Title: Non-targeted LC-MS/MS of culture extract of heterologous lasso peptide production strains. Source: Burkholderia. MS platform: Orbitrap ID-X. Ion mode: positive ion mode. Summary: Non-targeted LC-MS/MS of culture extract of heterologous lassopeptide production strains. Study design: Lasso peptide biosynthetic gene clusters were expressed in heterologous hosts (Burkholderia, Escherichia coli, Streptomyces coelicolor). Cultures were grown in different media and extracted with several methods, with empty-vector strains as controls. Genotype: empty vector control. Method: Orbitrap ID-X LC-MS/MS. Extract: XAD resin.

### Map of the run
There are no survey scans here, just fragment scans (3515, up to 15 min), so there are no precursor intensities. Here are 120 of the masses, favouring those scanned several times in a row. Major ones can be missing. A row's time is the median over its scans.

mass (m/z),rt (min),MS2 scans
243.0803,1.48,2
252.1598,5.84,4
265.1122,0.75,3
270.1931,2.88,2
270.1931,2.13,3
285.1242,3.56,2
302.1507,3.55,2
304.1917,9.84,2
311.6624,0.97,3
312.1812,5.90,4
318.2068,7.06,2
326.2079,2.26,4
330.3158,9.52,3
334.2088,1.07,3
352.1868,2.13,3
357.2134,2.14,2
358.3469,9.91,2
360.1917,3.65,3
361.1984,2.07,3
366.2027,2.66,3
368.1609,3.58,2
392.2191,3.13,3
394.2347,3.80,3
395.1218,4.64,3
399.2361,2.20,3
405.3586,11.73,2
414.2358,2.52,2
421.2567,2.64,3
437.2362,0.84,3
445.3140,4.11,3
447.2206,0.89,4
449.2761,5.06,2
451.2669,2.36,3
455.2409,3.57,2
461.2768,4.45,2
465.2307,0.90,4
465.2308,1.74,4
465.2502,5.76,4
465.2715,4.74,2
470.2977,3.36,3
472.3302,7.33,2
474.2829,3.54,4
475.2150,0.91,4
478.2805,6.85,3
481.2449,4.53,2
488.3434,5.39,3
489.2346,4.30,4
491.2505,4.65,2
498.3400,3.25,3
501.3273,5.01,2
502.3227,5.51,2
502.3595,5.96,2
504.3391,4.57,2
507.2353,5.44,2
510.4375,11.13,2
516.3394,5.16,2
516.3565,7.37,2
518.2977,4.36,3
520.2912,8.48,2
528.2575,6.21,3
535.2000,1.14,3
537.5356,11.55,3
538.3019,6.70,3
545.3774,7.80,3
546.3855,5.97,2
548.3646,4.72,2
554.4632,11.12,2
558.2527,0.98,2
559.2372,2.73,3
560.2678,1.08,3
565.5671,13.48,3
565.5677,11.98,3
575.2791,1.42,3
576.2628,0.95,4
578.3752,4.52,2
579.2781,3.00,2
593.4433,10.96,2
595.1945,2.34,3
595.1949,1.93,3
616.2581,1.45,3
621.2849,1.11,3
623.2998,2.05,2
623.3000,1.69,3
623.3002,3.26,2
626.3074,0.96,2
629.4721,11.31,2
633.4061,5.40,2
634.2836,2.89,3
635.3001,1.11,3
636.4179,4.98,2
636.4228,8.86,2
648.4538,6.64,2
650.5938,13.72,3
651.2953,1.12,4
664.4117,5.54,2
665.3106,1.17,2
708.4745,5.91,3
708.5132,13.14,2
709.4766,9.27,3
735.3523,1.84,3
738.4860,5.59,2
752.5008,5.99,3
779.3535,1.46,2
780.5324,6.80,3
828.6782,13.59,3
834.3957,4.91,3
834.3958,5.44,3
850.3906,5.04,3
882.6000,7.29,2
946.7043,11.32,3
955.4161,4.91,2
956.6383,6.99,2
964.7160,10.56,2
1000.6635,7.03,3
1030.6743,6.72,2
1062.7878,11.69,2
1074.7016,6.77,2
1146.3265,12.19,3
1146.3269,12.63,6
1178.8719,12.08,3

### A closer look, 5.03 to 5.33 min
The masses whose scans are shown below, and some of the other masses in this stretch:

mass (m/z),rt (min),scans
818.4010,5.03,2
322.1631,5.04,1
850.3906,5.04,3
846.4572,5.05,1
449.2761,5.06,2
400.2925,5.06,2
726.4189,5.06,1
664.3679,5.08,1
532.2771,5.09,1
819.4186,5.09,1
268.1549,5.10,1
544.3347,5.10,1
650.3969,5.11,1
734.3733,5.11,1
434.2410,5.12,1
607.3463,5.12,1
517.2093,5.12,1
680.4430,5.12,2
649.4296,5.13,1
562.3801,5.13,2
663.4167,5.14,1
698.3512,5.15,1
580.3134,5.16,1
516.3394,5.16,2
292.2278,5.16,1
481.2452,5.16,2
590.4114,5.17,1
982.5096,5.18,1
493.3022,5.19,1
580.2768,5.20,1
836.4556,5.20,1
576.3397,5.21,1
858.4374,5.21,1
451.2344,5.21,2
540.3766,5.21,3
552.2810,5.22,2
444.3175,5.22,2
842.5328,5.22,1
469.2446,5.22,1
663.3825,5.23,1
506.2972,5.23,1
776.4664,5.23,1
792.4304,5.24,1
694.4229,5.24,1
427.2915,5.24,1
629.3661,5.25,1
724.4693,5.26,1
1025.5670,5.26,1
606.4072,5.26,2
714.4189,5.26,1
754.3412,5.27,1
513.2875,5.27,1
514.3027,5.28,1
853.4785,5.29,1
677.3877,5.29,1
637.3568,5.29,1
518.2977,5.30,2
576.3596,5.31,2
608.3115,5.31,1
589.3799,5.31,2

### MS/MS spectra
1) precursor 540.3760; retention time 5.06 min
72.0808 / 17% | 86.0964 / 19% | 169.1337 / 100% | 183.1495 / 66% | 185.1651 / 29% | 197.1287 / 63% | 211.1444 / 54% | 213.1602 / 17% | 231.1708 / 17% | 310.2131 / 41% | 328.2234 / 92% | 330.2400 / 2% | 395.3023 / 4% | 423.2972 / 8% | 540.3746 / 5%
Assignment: C27H50N5O6+; most likely C27H49N5O6 as [M+H]+. No structure assigned. Estimated probability 0.98. Likely class: Polypeptides.
Peaks: 540.3746 precursor | 423.2972 C22H39N4O4+ | 395.3023 C21H39N4O3+ | 328.2234 C16H30N3O4+ | 310.2131 C16H28N3O3+ | 231.1708 C11H23N2O3+ | 213.1602 C11H21N2O2+ | 211.1444 C11H19N2O2+ | 197.1287 C10H17N2O2+ | 185.1651 C10H21N2O+ | 183.1495 C10H19N2O+ | 169.1337 C9H17N2O+ | 86.0964 C5H12N+ | 72.0808 C4H10N+

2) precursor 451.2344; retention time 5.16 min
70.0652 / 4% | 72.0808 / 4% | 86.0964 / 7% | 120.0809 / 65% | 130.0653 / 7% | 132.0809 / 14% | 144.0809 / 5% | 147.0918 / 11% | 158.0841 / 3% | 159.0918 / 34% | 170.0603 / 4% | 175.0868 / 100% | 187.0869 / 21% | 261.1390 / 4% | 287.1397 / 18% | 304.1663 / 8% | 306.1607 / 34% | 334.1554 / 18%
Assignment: Tentatively CC(C)C(NC(=O)C(Cc1c[nH]c2ccccc12)NC(=O)C(N)Cc1ccccc1)C(=O)O or a related isomer (C25H30N4O4, [M+H]+). Estimated probability 0.53.
Peaks: 334.1554 C20H20N3O2+ | 306.1607 C19H20N3O+ | 304.1663 C16H22N3O3+ | 287.1397 C16H19N2O3+ | 187.0869 C11H11N2O+ | 175.0868 C10H11N2O+ | 159.0918 C10H11N2+ | 147.0918 C9H11N2+ | 144.0809 C10H10N+ | 132.0809 C9H10N+ | 130.0653 C9H8N+ | 120.0809 C8H10N+ | 86.0964 C5H12N+ | 70.0652 C4H8N+

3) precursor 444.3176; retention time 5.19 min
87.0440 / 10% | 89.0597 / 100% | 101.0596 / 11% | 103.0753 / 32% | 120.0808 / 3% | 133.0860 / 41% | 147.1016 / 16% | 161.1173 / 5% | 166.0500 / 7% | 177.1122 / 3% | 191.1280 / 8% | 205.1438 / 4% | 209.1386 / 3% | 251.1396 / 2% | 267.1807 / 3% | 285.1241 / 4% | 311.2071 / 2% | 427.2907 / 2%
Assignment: C20H46NO9+; most likely C20H42O9 as [M+NH4]+. No structure assigned. Estimated probability 0.93. Likely class: Organooxygen compounds.
Peaks: 205.1438 C10H21O4+ | 191.1280 C9H19O4+ | 166.0500 C8H8NO3+ | 161.1173 C8H17O3+ | 147.1016 C7H15O3+ | 103.0753 C5H11O2+ | 101.0596 C5H9O2+ | 89.0597 C4H9O2+ | 87.0440 C4H7O2+

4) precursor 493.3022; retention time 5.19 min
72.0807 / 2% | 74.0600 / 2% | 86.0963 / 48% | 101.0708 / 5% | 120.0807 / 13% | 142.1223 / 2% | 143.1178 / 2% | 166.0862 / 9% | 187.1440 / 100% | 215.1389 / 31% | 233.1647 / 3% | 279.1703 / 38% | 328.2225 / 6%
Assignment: C25H41N4O6+; most likely C25H40N4O6 as [M+H]+. No structure assigned. Estimated probability 0.99.
Chance of each structure for C25H40N4O6 [M+H]+: CC(C)CC(NC(=O)C(CC(C)C)NC(=O)C(N)C(C)O)C(=O)NC(Cc1ccccc1)C(=O)O (in silico) (0.06) | CCC(C)C(NC(=O)C(N)C(C)O)C(=O)NC(CC(C)C)C(=O)NC(Cc1ccccc1)C(=O)O (in silico) (0.04) | something else (0.90)
Peaks: 328.2225 C16H30N3O4+ | 279.1703 C15H23N2O3+ | 215.1389 C10H19N2O3+ | 187.1440 C9H19N2O2+ | 166.0862 C9H12NO2+ | 120.0807 C8H10N+ | 101.0708 C4H9N2O+ | 86.0963 C5H12N+

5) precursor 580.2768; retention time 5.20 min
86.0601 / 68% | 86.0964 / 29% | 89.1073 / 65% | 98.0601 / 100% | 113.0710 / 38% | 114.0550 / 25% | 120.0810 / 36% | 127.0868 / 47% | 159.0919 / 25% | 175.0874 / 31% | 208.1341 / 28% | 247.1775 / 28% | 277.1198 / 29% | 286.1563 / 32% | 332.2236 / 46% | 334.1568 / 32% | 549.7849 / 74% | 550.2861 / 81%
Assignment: Low-mass fragments fit 159.0919 C10H11N2+, 127.0868 C6H11N2O+, 120.0810 C8H10N+, 114.0550 C5H8NO2+, 113.0710 C5H9N2O+, 98.0601 C5H8NO+, 89.1073 C4H13N2+, 86.0964 C5H12N+, 86.0601 C4H8NO+. Possible markers: 159.0919 (tryptophan immonium), 120.0810 (phenylalanine immonium), 86.0964 (leucine or isoleucine immonium). No formula scored well. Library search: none.

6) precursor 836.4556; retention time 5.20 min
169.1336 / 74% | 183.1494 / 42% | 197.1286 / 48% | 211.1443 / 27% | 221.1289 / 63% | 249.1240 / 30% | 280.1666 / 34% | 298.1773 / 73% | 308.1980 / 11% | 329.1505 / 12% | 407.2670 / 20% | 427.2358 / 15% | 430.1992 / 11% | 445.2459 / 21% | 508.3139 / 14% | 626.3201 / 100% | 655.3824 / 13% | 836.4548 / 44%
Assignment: Low-mass fragments fit 169.1336 C9H17N2O+. No formula scored well. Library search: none.

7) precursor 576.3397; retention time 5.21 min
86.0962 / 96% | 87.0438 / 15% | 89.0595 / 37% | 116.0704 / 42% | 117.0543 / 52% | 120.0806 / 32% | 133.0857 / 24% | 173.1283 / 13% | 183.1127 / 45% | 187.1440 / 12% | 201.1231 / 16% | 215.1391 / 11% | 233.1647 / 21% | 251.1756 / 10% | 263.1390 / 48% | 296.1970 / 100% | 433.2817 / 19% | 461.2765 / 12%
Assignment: C29H46N5O7+; most likely C29H45N5O7 as [M+H]+. No structure assigned. Estimated probability 0.78.
Chance of each structure for C29H45N5O7 [M+H]+: CCC(C)C(NC(=O)C(Cc1ccccc1)NC(=O)C(CC(C)C)NC(=O)C(N)CO)C(=O)N1CCCC1C(=O)O (in silico) (0.05) | CCC(C)C(NC(=O)C(N)Cc1ccccc1)C(=O)NC(CO)C(=O)NC(C(=O)N1CCCC1C(=O)O)C(C)CC (in silico) (0.03) | CC(C)CC(N)C(=O)NC(Cc1ccccc1)C(=O)NC(CC(C)C)C(=O)NC(CO)C(=O)N1CCCC1C(=O)O (in silico) (0.03) | something else (0.89)
Peaks: 461.2765 C24H37N4O5+ | 433.2817 C23H37N4O4+ | 296.1970 C15H26N3O3+ | 263.1390 C14H19N2O3+ | 251.1756 C14H23N2O2+ | 233.1647 C14H21N2O+ | 215.1391 C10H19N2O3+ | 201.1231 C9H17N2O3+ | 187.1440 C9H19N2O2+ | 183.1127 C9H15N2O2+ | 173.1283 C8H17N2O2+ | 120.0806 C8H10N+ | 117.0543 C5H9O3+ | 116.0704 C5H10NO2+ | 87.0438 C4H7O2+ | 86.0962 C5H12N+

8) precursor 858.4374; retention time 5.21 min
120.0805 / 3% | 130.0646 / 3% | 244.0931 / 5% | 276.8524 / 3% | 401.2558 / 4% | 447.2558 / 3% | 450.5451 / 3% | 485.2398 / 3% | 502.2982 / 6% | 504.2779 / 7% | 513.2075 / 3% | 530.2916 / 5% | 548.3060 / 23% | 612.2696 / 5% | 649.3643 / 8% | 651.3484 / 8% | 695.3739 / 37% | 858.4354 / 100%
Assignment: Low-mass fragments fit 130.0646 C9H8N+, 120.0805 C8H10N+. No formula scored well. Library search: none.

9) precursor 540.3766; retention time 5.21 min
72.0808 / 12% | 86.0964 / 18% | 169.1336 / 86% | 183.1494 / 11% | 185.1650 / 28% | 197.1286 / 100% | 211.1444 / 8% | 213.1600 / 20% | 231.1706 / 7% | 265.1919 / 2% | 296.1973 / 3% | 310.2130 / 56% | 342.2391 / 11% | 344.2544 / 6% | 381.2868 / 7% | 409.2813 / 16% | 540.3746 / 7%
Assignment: C27H50N5O6+; most likely C27H49N5O6 as [M+H]+. No structure assigned. Estimated probability 0.96. Likely class: Polypeptides.
Peaks: 540.3746 precursor | 409.2813 C21H37N4O4+ | 381.2868 C20H37N4O3+ | 344.2544 C17H34N3O4+ | 342.2391 C17H32N3O4+ | 310.2130 C16H28N3O3+ | 231.1706 C11H23N2O3+ | 213.1600 C11H21N2O2+ | 211.1444 C11H19N2O2+ | 197.1286 C10H17N2O2+ | 185.1650 C10H21N2O+ | 183.1494 C10H19N2O+ | 169.1336 C9H17N2O+ | 86.0964 C5H12N+ | 72.0808 C4H10N+

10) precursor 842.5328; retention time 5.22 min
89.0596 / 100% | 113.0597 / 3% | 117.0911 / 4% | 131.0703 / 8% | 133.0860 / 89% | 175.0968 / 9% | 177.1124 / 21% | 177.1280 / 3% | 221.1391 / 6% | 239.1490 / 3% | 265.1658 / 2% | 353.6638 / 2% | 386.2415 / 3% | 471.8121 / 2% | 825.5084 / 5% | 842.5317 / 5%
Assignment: Best ion formula, uncertain: C37H80NO19+. Estimated probability 0.54.
Peaks: 842.5317 precursor | 825.5084 C37H77O19+ (loss of NH3) | 221.1391 C10H21O5+ | 177.1124 C8H17O4+ | 175.0968 C8H15O4+ | 131.0703 C6H11O3+ | 89.0596 C4H9O2+

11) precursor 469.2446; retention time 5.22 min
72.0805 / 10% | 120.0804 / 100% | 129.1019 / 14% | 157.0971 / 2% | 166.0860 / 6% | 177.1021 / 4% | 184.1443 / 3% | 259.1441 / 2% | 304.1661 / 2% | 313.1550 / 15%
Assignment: C25H33N4O5+; most likely C25H32N4O5 as [M+H]+. No structure assigned. Estimated probability 0.94. Likely class: Polypeptides.
Chance of each structure for C25H32N4O5 [M+H]+: CC(C)C(N)C(=O)NCC(=O)NC(Cc1ccccc1)C(=O)NC(Cc1ccccc1)C(=O)O (0.45) | CCCC(N)C(=O)NCC(=O)NC(Cc1ccccc1)C(=O)NC(Cc1ccccc1)C(=O)O (0.09) | something else (0.46)
Peaks: 313.1550 C18H21N2O3+ | 177.1021 C10H13N2O+ | 166.0860 C9H12NO2+ | 129.1019 C6H13N2O+ | 120.0804 C8H10N+ | 72.0805 C4H10N+

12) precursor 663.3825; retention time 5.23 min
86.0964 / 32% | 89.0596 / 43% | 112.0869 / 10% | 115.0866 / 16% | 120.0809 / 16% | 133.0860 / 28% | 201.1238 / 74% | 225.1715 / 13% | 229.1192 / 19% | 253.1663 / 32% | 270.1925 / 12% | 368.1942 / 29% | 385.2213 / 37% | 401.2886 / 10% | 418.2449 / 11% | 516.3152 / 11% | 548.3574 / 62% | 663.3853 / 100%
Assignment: Low-mass fragments fit 120.0809 C8H10N+, 115.0866 C5H11N2O+, 112.0869 C5H10N3+, 89.0596 C4H9O2+, 86.0964 C5H12N+. Possible markers: 120.0809 (phenylalanine immonium), 89.0596 (polyethylene glycol unit), 86.0964 (leucine or isoleucine immonium). No formula scored well. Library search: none.

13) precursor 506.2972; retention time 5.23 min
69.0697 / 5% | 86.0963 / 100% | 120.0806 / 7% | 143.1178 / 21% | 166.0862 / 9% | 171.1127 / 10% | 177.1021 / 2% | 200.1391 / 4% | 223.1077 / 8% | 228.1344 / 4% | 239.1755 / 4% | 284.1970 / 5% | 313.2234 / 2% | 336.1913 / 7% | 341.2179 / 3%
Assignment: Low-mass fragments fit 171.1127 C8H15N2O2+, 143.1178 C7H15N2O+, 120.0806 C8H10N+, 86.0963 C5H12N+. Possible markers: 86.0963 (leucine or isoleucine immonium). No formula scored well. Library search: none.

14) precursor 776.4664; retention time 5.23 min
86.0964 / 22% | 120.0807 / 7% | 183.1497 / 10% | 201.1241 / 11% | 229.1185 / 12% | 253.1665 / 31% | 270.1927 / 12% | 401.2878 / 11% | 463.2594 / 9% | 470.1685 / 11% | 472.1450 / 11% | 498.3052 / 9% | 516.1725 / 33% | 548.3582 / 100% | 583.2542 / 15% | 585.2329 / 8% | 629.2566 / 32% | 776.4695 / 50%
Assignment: Low-mass fragments fit 120.0807 C8H10N+, 86.0964 C5H12N+. Possible markers: 86.0964 (leucine or isoleucine immonium). No formula scored well. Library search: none.

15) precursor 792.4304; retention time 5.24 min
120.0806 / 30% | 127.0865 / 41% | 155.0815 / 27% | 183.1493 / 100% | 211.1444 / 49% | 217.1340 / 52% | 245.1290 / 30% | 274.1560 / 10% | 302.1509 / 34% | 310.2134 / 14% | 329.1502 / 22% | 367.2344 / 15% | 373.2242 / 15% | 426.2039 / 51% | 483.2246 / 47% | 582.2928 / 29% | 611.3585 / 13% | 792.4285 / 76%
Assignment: Best ion formula, uncertain: C41H58N7O9+. Estimated probability 0.59.
Peaks: 792.4285 precursor | 582.2928 C30H40N5O7+ | 483.2246 C25H31N4O6+ | 373.2242 C20H29N4O3+ | 367.2344 C18H31N4O4+ | 310.2134 C16H28N3O3+ | 302.1509 C16H20N3O3+ | 274.1560 C15H20N3O2+ | 245.1290 C14H17N2O2+ | 217.1340 C13H17N2O+ | 211.1444 C11H19N2O2+ | 183.1493 C10H19N2O+ | 155.0815 C7H11N2O2+ | 127.0865 C6H11N2O+ | 120.0806 C8H10N+

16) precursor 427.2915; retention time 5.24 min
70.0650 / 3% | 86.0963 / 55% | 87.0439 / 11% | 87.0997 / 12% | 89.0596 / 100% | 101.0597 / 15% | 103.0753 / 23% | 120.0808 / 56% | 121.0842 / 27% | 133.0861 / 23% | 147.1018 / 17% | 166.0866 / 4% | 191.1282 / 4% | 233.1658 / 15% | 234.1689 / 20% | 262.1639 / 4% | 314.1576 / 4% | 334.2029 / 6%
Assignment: Comes out with scan 3, and together they fit one molecule, C20H42O9, as [M+NH4]+ there and [M+H]+ here. Going by this scan only: Low-mass fragments fit 147.1018 C7H15O3+, 120.0808 C8H10N+, 103.0753 C5H11O2+, 101.0597 C5H9O2+, 89.0596 C4H9O2+, 87.0439 C4H7O2+, 86.0963 C5H12N+. Possible markers: 120.0808 (phenylalanine immonium), 89.0596 (polyethylene glycol unit), 86.0963 (leucine or isoleucine immonium). No formula scored well. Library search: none.

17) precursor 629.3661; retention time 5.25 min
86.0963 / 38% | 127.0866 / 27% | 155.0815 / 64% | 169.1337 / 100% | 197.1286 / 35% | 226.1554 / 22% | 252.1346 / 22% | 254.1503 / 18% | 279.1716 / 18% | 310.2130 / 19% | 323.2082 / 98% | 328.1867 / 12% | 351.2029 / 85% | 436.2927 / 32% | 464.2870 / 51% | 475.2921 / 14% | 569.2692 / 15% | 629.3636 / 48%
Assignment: C32H49N6O7+; most likely C32H48N6O7 as [M+H]+. No structure assigned. Estimated probability 0.98. Likely class: Polypeptides.
Peaks: 629.3636 precursor | 475.2921 C25H39N4O5+ | 464.2870 C23H38N5O5+ | 436.2927 C22H38N5O4+ | 351.2029 C17H27N4O4+ | 328.1867 C15H26N3O5+ | 323.2082 C16H27N4O3+ | 310.2130 C16H28N3O3+ | 254.1503 C12H20N3O3+ | 252.1346 C12H18N3O3+ | 226.1554 C11H20N3O2+ | 197.1286 C10H17N2O2+ | 169.1337 C9H17N2O+ | 155.0815 C7H11N2O2+ | 127.0866 C6H11N2O+ | 86.0963 C5H12N+

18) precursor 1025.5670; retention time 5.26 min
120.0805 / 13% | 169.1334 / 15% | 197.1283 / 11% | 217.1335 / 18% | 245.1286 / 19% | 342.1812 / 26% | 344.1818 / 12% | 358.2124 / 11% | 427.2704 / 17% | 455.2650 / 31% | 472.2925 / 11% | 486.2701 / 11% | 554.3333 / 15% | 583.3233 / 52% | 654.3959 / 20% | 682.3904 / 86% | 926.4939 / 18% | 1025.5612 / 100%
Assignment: Best ion formula, uncertain: C50H77N10O13+. Estimated probability 0.51.
Peaks: 1025.5612 precursor | 358.2124 C20H28N3O3+ | 344.1818 C15H26N3O6+ | 342.1812 C19H24N3O3+ | 245.1286 C14H17N2O2+ | 217.1335 C13H17N2O+ | 197.1283 C10H17N2O2+ | 169.1334 C9H17N2O+ | 120.0805 C8H10N+

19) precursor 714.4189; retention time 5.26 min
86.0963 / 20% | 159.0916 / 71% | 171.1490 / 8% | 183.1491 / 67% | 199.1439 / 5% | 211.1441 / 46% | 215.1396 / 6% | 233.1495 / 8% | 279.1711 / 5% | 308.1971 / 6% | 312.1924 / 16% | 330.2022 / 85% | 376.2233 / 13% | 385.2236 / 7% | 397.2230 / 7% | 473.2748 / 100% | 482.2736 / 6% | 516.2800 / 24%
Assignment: Best ion formula, uncertain: C36H56N7O8+. Estimated probability 0.80.
Peaks: 330.2022 C15H28N3O5+ | 308.1971 C16H26N3O3+ | 279.1711 C15H23N2O3+ | 233.1495 C10H21N2O4+ | 215.1396 C10H19N2O3+ | 211.1441 C11H19N2O2+ | 199.1439 C10H19N2O2+ | 183.1491 C10H19N2O+ | 171.1490 C9H19N2O+ | 159.0916 C10H11N2+ | 86.0963 C5H12N+

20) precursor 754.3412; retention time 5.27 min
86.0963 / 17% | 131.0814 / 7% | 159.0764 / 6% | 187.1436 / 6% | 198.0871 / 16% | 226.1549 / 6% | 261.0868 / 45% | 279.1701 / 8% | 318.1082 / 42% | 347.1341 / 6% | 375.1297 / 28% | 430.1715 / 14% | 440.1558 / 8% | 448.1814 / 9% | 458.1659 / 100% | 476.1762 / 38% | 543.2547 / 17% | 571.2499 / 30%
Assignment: Tentative formulas, best first: C35H52N3O15+ 0.60. Top candidate: [M+H]+ of C35H51N3O15. Assuming C35H52N3O15+: peaks explained: 571.2499 C26H39N2O12+, 543.2547 C25H39N2O11+, 476.1762 C20H30NO12+, 458.1659 C20H28NO11+, 448.1814 C19H30NO11+, 440.1558 C20H26NO10+, 430.1715 C19H28NO10+, 375.1297 C16H23O10+, 347.1341 C15H23O9+, 318.1082 C15H16N3O5+, 279.1701 C15H23N2O3+, 261.0868 C13H13N2O4+, 226.1549 C11H20N3O2+, 198.0871 C8H12N3O3+, 187.1436 C9H19N2O2+, 159.0764 C6H11N2O3+, 131.0814 C5H11N2O2+, 86.0963 C5H12N+. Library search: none.

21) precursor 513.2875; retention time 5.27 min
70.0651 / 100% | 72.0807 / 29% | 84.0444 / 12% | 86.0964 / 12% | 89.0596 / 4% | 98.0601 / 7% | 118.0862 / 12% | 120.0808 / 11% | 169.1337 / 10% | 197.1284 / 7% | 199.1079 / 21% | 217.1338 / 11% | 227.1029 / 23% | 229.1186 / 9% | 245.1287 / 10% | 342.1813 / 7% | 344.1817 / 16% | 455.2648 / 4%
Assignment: Low-mass fragments fit 169.1337 C9H17N2O+, 120.0808 C8H10N+, 118.0862 C5H12NO2+, 98.0601 C5H8NO+, 86.0964 C5H12N+, 84.0444 C4H6NO+, 72.0807 C4H10N+, 70.0651 C4H8N+. Possible markers: 70.0651 (proline immonium). No formula scored well. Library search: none.

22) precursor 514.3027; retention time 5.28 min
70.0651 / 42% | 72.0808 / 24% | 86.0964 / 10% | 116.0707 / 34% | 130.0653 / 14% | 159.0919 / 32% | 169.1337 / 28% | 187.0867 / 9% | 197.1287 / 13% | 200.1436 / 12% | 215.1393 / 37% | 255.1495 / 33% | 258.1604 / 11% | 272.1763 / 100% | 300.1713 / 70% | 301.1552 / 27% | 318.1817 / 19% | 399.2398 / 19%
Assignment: C27H40N5O5+; most likely C27H39N5O5 as [M+H]+. No structure assigned. Estimated probability 0.74.
Peaks: 399.2398 C22H31N4O3+ | 318.1817 C17H24N3O3+ | 301.1552 C17H21N2O3+ | 300.1713 C17H22N3O2+ | 272.1763 C16H22N3O+ | 258.1604 C15H20N3O+ | 255.1495 C16H19N2O+ | 215.1393 C10H19N2O3+ | 200.1436 C14H18N+ | 197.1287 C10H17N2O2+ | 187.0867 C11H11N2O+ | 169.1337 C9H17N2O+ | 159.0919 C10H11N2+ | 130.0653 C9H8N+ | 116.0707 C5H10NO2+ | 86.0964 C5H12N+ | 72.0808 C4H10N+ | 70.0651 C4H8N+

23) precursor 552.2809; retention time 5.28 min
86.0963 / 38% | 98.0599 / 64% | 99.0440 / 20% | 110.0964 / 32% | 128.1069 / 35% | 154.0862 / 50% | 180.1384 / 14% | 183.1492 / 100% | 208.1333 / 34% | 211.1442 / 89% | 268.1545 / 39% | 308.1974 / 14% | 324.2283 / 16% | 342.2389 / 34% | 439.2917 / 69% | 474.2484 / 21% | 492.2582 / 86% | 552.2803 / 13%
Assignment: C28H42NO10+; most likely C28H41NO10 as [M+H]+. No structure assigned. Estimated probability 0.85.
Peaks: 552.2803 precursor | 492.2582 C26H38NO8+ (loss of C2H4O2) | 474.2484 C26H36NO7+ (loss of C2H6O3) | 308.1974 C18H28O4+• | 268.1545 C14H22NO4+ | 208.1333 C12H18NO2+ | 180.1384 C11H18NO+ | 154.0862 C8H12NO2+ | 128.1069 C7H14NO+ | 110.0964 C7H12N+ | 99.0440 C5H7O2+ | 98.0599 C5H8NO+ | 86.0963 C5H12N+

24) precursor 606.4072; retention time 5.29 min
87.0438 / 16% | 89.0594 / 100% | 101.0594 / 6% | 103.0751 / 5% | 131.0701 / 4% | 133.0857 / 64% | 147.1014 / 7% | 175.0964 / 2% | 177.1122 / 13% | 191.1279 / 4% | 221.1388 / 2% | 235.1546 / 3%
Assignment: C27H60NO13+; most likely C27H56O13 as [M+NH4]+. No structure assigned. Estimated probability 0.99. Likely class: Organooxygen compounds.
Peaks: 191.1279 C9H19O4+ | 177.1122 C8H17O4+ | 147.1014 C7H15O3+ | 103.0751 C5H11O2+ | 101.0594 C5H9O2+ | 89.0594 C4H9O2+ | 87.0438 C4H7O2+

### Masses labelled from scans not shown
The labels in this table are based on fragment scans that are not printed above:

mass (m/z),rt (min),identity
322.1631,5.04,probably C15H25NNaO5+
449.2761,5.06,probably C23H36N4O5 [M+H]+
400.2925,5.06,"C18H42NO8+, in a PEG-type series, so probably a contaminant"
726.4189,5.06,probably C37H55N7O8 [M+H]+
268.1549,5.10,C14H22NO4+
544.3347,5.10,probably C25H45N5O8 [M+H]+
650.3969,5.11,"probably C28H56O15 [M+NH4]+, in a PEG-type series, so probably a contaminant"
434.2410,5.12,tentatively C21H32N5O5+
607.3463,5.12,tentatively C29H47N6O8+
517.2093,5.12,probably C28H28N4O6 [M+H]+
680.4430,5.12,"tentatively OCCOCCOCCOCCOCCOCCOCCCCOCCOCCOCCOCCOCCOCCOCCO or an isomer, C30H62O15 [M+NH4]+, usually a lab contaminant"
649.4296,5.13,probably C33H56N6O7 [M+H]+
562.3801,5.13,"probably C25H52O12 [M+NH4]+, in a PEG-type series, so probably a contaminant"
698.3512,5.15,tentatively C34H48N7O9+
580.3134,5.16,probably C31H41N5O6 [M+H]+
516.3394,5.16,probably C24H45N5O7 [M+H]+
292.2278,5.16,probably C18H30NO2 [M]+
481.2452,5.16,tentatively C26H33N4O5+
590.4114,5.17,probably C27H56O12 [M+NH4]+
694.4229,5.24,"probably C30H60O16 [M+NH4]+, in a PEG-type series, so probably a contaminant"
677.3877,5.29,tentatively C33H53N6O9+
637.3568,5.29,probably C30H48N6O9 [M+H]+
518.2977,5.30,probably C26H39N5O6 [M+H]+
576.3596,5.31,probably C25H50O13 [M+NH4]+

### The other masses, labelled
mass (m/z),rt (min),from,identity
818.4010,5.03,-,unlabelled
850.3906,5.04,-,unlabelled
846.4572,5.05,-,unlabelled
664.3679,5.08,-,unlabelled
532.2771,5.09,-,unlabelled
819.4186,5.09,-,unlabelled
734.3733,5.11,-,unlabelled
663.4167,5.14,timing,"probably [M+H]+ of the molecule that gives 680.4430 (C30H62O15), usually a lab contaminant"
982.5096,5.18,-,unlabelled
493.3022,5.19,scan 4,probably C25H40N4O6 [M+H]+
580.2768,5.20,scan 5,unlabelled
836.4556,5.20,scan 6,unlabelled
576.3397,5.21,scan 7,probably C29H45N5O7 [M+H]+
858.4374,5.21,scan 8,unlabelled
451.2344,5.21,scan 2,"tentatively CC(C)C(NC(=O)C(Cc1c[nH]c2ccccc12)NC(=O)C(N)Cc1ccccc1)C(=O)O or an isomer, C25H30N4O4 [M+H]+"
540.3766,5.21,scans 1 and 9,probably C27H49N5O6 [M+H]+
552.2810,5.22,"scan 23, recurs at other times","probably C28H41NO10 [M+H]+ (perhaps background, or a peak's tail)"
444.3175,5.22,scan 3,"probably C20H42O9 [M+NH4]+, in a PEG-type series, so probably a contaminant"
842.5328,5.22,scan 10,tentatively C37H80NO19+
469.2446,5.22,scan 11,probably C25H32N4O5 [M+H]+
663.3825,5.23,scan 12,unlabelled
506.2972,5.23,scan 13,unlabelled
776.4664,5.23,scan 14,unlabelled
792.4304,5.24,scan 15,tentatively C41H58N7O9+
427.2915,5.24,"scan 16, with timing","probably [M+H]+ of the molecule that gives 444.3175 (C20H42O9), in a PEG-type series, so probably a contaminant"
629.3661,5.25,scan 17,probably C32H48N6O7 [M+H]+
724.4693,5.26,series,"likely a PEG-type polymer or detergent, one of a series with steps of C2H4O"
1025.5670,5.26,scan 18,tentatively C50H77N10O13+
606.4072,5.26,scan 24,"probably C27H56O13 [M+NH4]+, in a PEG-type series, so probably a contaminant"
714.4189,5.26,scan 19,tentatively C36H56N7O8+
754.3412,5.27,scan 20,unlabelled
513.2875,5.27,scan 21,unlabelled
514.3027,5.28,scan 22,probably C27H39N5O5 [M+H]+
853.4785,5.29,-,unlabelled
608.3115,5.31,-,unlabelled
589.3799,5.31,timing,"probably [M+H]+ of the molecule that gives 606.4072 (C27H56O13), in a PEG-type series, so probably a contaminant"

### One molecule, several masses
- At 5.12 min, 2 masses probably come from one molecule, tentatively OCCOCCOCCOCCOCCOCCOCCCCOCCOCCOCCOCCOCCOCCOCCO or an isomer (C30H62O15), usually a lab contaminant: 680.4430 [M+NH4]+ and 663.4167 [M+H]+.
- At 5.22 min, 2 masses probably come from one molecule, C20H42O9, in a PEG-type series, so probably a contaminant: 444.3175 [M+NH4]+ and 427.2915 [M+H]+.
- At 5.26 min, 2 masses probably come from one molecule, C27H56O13, in a PEG-type series, so probably a contaminant: 606.4072 [M+NH4]+ and 589.3799 [M+H]+.